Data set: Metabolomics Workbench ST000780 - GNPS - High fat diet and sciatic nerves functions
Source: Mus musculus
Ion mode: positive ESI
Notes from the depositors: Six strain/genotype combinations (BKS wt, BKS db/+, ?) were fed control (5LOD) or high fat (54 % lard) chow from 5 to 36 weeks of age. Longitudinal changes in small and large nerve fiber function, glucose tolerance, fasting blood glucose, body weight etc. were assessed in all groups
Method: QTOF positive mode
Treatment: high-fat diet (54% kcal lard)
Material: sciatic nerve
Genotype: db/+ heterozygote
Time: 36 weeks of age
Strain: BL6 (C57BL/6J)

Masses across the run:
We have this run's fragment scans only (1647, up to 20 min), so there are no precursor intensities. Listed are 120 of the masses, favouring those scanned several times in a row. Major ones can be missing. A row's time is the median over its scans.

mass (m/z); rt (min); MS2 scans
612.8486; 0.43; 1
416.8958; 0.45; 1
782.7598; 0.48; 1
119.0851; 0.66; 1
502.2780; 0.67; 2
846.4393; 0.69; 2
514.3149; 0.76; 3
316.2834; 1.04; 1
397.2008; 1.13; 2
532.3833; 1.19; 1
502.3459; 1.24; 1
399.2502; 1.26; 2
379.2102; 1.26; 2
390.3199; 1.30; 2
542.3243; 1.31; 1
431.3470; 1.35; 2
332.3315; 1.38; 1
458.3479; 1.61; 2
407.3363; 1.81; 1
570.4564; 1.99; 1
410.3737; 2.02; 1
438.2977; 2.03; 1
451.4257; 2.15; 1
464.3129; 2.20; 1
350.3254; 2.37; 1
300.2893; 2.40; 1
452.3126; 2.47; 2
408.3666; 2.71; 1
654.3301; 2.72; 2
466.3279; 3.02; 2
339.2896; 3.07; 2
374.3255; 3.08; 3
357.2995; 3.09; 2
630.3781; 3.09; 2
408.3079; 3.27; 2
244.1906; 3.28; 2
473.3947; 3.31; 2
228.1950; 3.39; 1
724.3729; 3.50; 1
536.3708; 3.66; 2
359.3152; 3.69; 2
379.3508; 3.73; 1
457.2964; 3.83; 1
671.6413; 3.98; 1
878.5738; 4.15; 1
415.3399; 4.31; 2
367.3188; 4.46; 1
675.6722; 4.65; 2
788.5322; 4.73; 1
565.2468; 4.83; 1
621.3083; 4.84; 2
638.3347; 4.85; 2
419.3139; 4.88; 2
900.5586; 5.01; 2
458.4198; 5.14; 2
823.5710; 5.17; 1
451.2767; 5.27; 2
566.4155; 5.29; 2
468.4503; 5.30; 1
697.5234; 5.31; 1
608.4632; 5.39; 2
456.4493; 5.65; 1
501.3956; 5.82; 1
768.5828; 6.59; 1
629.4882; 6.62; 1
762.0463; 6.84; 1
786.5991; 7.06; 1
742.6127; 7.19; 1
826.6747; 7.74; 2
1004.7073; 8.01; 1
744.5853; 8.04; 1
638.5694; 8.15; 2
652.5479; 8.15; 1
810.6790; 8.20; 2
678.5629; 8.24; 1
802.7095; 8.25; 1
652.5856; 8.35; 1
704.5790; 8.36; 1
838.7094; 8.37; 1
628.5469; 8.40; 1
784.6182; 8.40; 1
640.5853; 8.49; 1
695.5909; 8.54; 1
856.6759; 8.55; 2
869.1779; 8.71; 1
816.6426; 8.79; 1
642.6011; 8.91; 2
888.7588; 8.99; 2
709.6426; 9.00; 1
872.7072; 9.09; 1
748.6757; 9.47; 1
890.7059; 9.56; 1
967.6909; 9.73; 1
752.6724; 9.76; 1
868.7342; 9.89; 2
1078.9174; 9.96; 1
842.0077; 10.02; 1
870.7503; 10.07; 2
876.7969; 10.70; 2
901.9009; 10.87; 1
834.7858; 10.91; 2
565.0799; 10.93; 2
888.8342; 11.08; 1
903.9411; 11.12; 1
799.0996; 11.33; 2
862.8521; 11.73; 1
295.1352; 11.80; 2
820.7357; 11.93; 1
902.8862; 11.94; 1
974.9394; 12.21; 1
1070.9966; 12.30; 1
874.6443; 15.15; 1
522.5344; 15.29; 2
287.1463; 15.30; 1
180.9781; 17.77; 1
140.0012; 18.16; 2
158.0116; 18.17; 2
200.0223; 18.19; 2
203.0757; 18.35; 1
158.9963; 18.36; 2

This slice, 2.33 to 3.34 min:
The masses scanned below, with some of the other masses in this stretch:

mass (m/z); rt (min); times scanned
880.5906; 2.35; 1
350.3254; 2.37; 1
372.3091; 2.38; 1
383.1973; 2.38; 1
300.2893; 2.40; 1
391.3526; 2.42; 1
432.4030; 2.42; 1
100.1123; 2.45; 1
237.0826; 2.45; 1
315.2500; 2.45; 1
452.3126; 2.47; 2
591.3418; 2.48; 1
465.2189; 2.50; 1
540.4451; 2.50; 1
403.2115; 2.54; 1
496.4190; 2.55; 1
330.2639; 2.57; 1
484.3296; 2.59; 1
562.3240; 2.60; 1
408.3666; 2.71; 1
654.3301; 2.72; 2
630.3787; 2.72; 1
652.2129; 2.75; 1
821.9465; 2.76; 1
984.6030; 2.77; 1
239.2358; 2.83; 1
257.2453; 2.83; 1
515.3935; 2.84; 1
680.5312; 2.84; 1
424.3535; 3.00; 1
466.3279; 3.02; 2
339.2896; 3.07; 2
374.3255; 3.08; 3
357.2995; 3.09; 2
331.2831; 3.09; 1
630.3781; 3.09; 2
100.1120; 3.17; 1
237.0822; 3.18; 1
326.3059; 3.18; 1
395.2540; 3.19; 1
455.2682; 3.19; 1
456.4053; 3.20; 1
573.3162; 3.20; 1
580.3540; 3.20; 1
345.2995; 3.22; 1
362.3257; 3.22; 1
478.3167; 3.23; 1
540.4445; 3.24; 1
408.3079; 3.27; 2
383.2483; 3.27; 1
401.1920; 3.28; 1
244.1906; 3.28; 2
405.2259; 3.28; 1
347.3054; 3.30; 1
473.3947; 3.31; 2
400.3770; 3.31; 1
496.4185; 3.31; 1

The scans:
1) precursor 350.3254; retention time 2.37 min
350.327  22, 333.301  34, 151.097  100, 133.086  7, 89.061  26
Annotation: [M+NH4]+ of C19H40O4; a weak lead is 2-[2-(2-tridecoxyethoxy)ethoxy]ethanol, CCCCCCCCCCCCCOCCOCCOCCO or something close to it. Confidence 0.51.
Peak formulas, by exact mass: m/z 350.327 C19H44NO4+ (precursor); m/z 333.301 C19H41O4+ (loss of NH3); m/z 151.097 C6H15O4+ (loss of C13H29N)

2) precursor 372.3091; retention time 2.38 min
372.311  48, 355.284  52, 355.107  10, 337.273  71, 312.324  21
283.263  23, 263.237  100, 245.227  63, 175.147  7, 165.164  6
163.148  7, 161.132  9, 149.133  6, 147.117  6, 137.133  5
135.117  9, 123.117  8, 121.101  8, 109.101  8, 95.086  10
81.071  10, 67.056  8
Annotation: Composition C21H42NO4+; not identified further. Confidence 1.00.
Peak formulas, by exact mass: m/z 372.311 C21H42NO4+ (precursor); m/z 355.284 C21H39O4+ (loss of NH3); m/z 337.273 C21H37O3+ (loss of H2O + NH3); m/z 283.263 C18H35O2+ (loss of C3H7NO2); m/z 263.237 C18H31O+; m/z 245.227 C18H29+; m/z 175.147 C13H19+; m/z 165.164 C12H21+; m/z 163.148 C12H19+; m/z 161.132 C12H17+; m/z 149.133 C11H17+; m/z 147.117 C11H15+; m/z 137.133 C10H17+; m/z 135.117 C10H15+; m/z 123.117 C9H15+; m/z 121.101 C9H13+; m/z 109.101 C8H13+; m/z 95.086 C7H11+

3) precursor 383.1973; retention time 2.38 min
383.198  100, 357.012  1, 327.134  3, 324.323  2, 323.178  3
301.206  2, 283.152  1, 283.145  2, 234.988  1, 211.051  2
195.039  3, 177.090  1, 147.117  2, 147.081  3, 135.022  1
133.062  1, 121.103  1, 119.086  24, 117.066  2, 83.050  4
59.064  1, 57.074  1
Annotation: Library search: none. No confident formula. Losses from the precursor: C2H4O2 to 323.178. Small ions: 147.117 C11H15+, 119.086 C9H11+, 117.066 C4H9N2O2+, 83.050 C5H7O+.

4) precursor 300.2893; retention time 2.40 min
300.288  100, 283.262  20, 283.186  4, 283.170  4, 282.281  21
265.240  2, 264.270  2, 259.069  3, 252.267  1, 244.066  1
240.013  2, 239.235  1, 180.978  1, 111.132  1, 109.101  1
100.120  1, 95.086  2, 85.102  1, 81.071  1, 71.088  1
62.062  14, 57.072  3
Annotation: [M+H]+ of C18H37NO2; a weak lead is Palmitoylethanolamide, CCCCCCCCCCCCCCCC(=O)NCCO or something close to it. Confidence 0.51.
Peak formulas, by exact mass: m/z 300.288 C18H38NO2+ (precursor); m/z 283.262 C18H35O2+ (loss of NH3); m/z 282.281 C18H36NO+ (loss of H2O); m/z 264.270 C18H34N+ (loss of 2 H2O); m/z 252.267 C17H34N+ (loss of CH4O2); m/z 109.101 C8H13+; m/z 95.086 C7H11+; m/z 85.102 C6H13+; m/z 81.071 C6H9+

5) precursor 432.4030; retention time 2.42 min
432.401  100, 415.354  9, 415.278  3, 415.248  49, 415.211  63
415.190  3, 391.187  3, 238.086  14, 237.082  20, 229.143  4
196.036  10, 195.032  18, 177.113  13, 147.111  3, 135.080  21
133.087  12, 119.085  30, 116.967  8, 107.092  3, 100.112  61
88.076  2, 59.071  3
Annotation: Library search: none. No confident formula. Small ions: 119.085 C9H11+, 100.112 C6H14N+.

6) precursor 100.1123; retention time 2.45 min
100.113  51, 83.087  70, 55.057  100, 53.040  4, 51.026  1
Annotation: Composition C6H14N+; not identified further.

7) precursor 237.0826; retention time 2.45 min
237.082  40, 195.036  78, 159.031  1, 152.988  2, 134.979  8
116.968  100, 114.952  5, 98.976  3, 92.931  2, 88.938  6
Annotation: Likely inorganic or metal-containing ion. Confidence 0.93.

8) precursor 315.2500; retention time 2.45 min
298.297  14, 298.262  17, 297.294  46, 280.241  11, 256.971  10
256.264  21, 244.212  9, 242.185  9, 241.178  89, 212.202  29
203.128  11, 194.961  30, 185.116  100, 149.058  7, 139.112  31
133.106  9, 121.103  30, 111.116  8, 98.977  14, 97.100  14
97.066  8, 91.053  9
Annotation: Best ion formula, uncertain: C18H35O4+. This scan alone may not settle the call.

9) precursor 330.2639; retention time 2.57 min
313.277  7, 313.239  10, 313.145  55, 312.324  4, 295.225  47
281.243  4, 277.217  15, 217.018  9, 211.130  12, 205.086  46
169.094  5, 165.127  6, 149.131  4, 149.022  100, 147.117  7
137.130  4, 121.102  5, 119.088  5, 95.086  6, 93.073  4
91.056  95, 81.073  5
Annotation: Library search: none. No confident formula. Losses from the precursor: NH3 to 313.239. Small ions: 95.086 C7H11+.

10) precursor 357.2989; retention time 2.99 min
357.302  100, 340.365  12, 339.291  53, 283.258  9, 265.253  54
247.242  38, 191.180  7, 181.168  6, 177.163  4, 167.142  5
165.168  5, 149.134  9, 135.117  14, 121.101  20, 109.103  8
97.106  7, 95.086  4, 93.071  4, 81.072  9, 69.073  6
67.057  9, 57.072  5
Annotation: Lipid MG 18:1 (C21H40O4, [M+H]+); chains and positions are not fixed. Confidence 0.96.
Peak formulas, by exact mass: m/z 357.302 C21H41O4+ (precursor); m/z 339.291 C21H39O3+ (loss of H2O); m/z 265.253 C18H33O+ (loss of C3H8O3); m/z 247.242 C18H31+; m/z 191.180 C14H23+; m/z 167.142 C11H19O+ (loss of C10H22O3); m/z 149.134 C11H17+; m/z 135.117 C10H15+; m/z 121.101 C9H13+; m/z 95.086 C7H11+; m/z 93.071 C7H9+

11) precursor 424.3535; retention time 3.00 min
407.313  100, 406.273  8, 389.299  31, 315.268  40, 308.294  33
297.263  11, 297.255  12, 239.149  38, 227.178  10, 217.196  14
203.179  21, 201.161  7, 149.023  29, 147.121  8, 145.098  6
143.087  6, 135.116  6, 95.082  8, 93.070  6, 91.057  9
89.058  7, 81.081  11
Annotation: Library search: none. No confident formula. Small ions: 135.116 C10H15+, 93.070 C7H9+.

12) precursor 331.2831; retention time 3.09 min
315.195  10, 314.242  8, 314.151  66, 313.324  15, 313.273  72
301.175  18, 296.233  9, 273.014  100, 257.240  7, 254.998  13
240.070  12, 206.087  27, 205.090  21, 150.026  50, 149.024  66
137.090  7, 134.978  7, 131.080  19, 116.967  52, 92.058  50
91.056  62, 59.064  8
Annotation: Composition C19H39O4+; not identified further. Some main peaks are unassigned, so the spectrum may be mixed.

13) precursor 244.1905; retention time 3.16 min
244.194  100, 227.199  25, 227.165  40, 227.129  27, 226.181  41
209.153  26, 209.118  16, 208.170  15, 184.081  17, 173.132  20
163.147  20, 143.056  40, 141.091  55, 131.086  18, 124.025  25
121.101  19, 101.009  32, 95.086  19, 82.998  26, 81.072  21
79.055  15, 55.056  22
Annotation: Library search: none. No confident formula. Losses from the precursor: NH3 to 227.165, H2O to 226.181, 2 H2O to 208.170. Small ions: 95.086 C7H11+.

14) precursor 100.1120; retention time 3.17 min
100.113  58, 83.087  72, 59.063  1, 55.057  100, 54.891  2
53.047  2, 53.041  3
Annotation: Composition C6H14N+; not identified further.

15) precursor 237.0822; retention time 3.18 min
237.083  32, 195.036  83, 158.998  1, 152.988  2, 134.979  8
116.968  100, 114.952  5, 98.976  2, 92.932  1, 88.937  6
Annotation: Likely inorganic or metal-containing ion. Confidence 0.93.

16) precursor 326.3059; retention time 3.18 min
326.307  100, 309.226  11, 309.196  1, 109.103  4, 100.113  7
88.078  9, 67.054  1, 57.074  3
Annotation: Composition C20H40NO2+; not identified further.

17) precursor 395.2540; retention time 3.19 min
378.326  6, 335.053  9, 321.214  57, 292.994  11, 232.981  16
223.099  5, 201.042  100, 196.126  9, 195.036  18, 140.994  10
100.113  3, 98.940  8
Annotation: Composition C21H40KO4+; not identified further. Another ion of the same compound would help confirm this.

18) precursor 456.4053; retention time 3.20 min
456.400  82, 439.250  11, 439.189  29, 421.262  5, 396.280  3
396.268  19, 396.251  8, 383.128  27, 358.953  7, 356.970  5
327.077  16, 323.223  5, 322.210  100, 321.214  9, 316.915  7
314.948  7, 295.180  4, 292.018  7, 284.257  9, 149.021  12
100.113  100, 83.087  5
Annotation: Best ion formula, uncertain: C27H54NO4+. This scan alone may not settle the call.

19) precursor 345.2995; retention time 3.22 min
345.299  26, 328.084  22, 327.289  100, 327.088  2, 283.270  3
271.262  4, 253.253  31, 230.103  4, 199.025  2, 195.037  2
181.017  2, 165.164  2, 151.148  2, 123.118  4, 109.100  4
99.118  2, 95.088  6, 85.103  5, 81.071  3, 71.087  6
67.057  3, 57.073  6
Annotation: A weak lead: MG 17:0, C20H40O4, [M+H]+. Confidence 0.62.
Peak formulas, by exact mass: m/z 345.299 C20H41O4+ (precursor); m/z 327.289 C20H39O3+ (loss of H2O); m/z 271.262 C17H35O2+ (loss of C3H6O2); m/z 253.253 C17H33O+ (loss of C3H8O3); m/z 71.087 C5H11+

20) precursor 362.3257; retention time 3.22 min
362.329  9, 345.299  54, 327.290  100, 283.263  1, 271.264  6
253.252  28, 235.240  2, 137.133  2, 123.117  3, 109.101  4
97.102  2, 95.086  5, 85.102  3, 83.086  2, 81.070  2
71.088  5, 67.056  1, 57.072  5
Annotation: Comes out with scan 19, and the two masses fit one molecule, C20H40O4, as [M+H]+ there and [M+NH4]+ here. Likely the lipid MG 17:0 (C20H40O4, [M+NH4]+). Confidence 0.83.
Peak formulas, by exact mass: m/z 362.329 C20H44NO4+ (precursor); m/z 345.299 C20H41O4+ (loss of NH3); m/z 327.290 C20H39O3+ (loss of H2O + NH3); m/z 271.264 C17H35O2+ (loss of C3H9NO2); m/z 253.252 C17H33O+; m/z 95.086 C7H11+

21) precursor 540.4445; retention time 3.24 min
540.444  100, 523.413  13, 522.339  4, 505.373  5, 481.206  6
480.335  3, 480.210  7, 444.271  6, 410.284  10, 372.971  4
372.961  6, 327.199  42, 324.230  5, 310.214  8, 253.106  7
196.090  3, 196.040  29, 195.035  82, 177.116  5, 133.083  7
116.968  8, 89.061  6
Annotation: Best ion formula, uncertain: C28H62NO8+. This scan alone may not settle the call.

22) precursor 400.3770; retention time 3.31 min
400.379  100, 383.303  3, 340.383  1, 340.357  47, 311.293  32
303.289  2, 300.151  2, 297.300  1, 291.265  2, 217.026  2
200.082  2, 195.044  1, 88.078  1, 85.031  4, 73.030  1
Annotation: Composition C24H50NO3+; not identified further. Confidence 0.95.
Peak formulas, by exact mass: m/z 400.379 C24H50NO3+ (precursor); m/z 340.357 C22H46NO+ (loss of C2H4O2); m/z 311.293 C20H39O2+ (loss of C4H11NO)

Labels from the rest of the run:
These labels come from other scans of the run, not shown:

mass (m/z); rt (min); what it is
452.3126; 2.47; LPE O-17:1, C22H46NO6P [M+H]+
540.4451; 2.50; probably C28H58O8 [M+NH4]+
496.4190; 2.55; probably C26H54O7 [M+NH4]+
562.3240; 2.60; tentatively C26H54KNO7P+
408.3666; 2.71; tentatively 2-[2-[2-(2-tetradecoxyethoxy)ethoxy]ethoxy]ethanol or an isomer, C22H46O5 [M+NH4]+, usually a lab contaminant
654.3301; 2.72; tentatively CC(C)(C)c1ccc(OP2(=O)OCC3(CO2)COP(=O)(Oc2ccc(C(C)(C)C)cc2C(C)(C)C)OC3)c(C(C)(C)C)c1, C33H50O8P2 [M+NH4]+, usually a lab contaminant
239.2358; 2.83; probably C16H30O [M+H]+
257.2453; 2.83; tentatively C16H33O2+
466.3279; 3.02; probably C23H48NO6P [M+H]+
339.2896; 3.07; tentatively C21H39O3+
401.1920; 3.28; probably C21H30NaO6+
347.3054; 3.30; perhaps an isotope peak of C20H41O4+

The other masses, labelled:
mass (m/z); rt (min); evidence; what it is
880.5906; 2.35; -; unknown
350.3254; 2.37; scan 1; tentatively 2-[2-(2-tridecoxyethoxy)ethoxy]ethanol or an isomer, C19H40O4 [M+NH4]+, usually a lab contaminant
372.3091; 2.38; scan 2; C21H42NO4+
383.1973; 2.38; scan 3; unknown
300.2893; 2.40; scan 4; tentatively Palmitoylethanolamide or an isomer, C18H37NO2 [M+H]+
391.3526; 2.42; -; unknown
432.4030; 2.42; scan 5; unknown
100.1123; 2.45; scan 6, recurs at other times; probably C6H14N+ (perhaps background, or a peak's tail)
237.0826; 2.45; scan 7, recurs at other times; probably an inorganic or metal-containing ion (perhaps background, or a peak's tail)
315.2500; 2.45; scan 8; tentatively C18H35O4+
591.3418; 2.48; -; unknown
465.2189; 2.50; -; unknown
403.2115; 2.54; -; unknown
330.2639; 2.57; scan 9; unknown
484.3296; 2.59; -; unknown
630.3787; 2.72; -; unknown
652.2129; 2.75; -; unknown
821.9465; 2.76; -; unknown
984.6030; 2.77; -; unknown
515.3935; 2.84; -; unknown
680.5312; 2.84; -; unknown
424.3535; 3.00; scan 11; unknown
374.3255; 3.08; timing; probably [M+NH4]+ of the molecule that gives 357.2995 (MG 18:1)
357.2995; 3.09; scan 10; MG 18:1, C21H40O4 [M+H]+
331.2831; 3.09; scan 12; probably C19H39O4+ (the spectrum may be mixed)
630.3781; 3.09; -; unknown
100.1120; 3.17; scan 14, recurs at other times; probably C6H14N+ (perhaps background, or a peak's tail)
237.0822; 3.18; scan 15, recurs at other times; probably an inorganic or metal-containing ion (perhaps background, or a peak's tail)
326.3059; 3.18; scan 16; probably C20H40NO2+
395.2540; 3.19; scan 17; probably C21H40KO4+
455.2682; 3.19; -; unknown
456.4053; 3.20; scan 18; tentatively C27H54NO4+
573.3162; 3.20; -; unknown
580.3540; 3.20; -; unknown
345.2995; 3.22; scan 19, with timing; probably [M+H]+ of the molecule that gives 362.3257 (likely MG 17:0)
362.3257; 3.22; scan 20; likely MG 17:0, C20H40O4 [M+NH4]+
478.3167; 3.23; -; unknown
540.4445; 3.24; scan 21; tentatively C28H62NO8+
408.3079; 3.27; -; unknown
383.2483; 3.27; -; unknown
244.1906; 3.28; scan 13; unknown
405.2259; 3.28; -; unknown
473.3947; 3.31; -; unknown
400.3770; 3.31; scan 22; C24H50NO3+
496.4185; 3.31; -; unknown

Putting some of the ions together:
- At 3.09 min, 2 masses probably come from one molecule, MG 18:1 (C21H40O4): 357.2995 [M+H]+ and 374.3255 [M+NH4]+.
- At 3.22 min, 2 masses probably come from one molecule, likely MG 17:0 (C20H40O4): 362.3257 [M+NH4]+ and 345.2995 [M+H]+.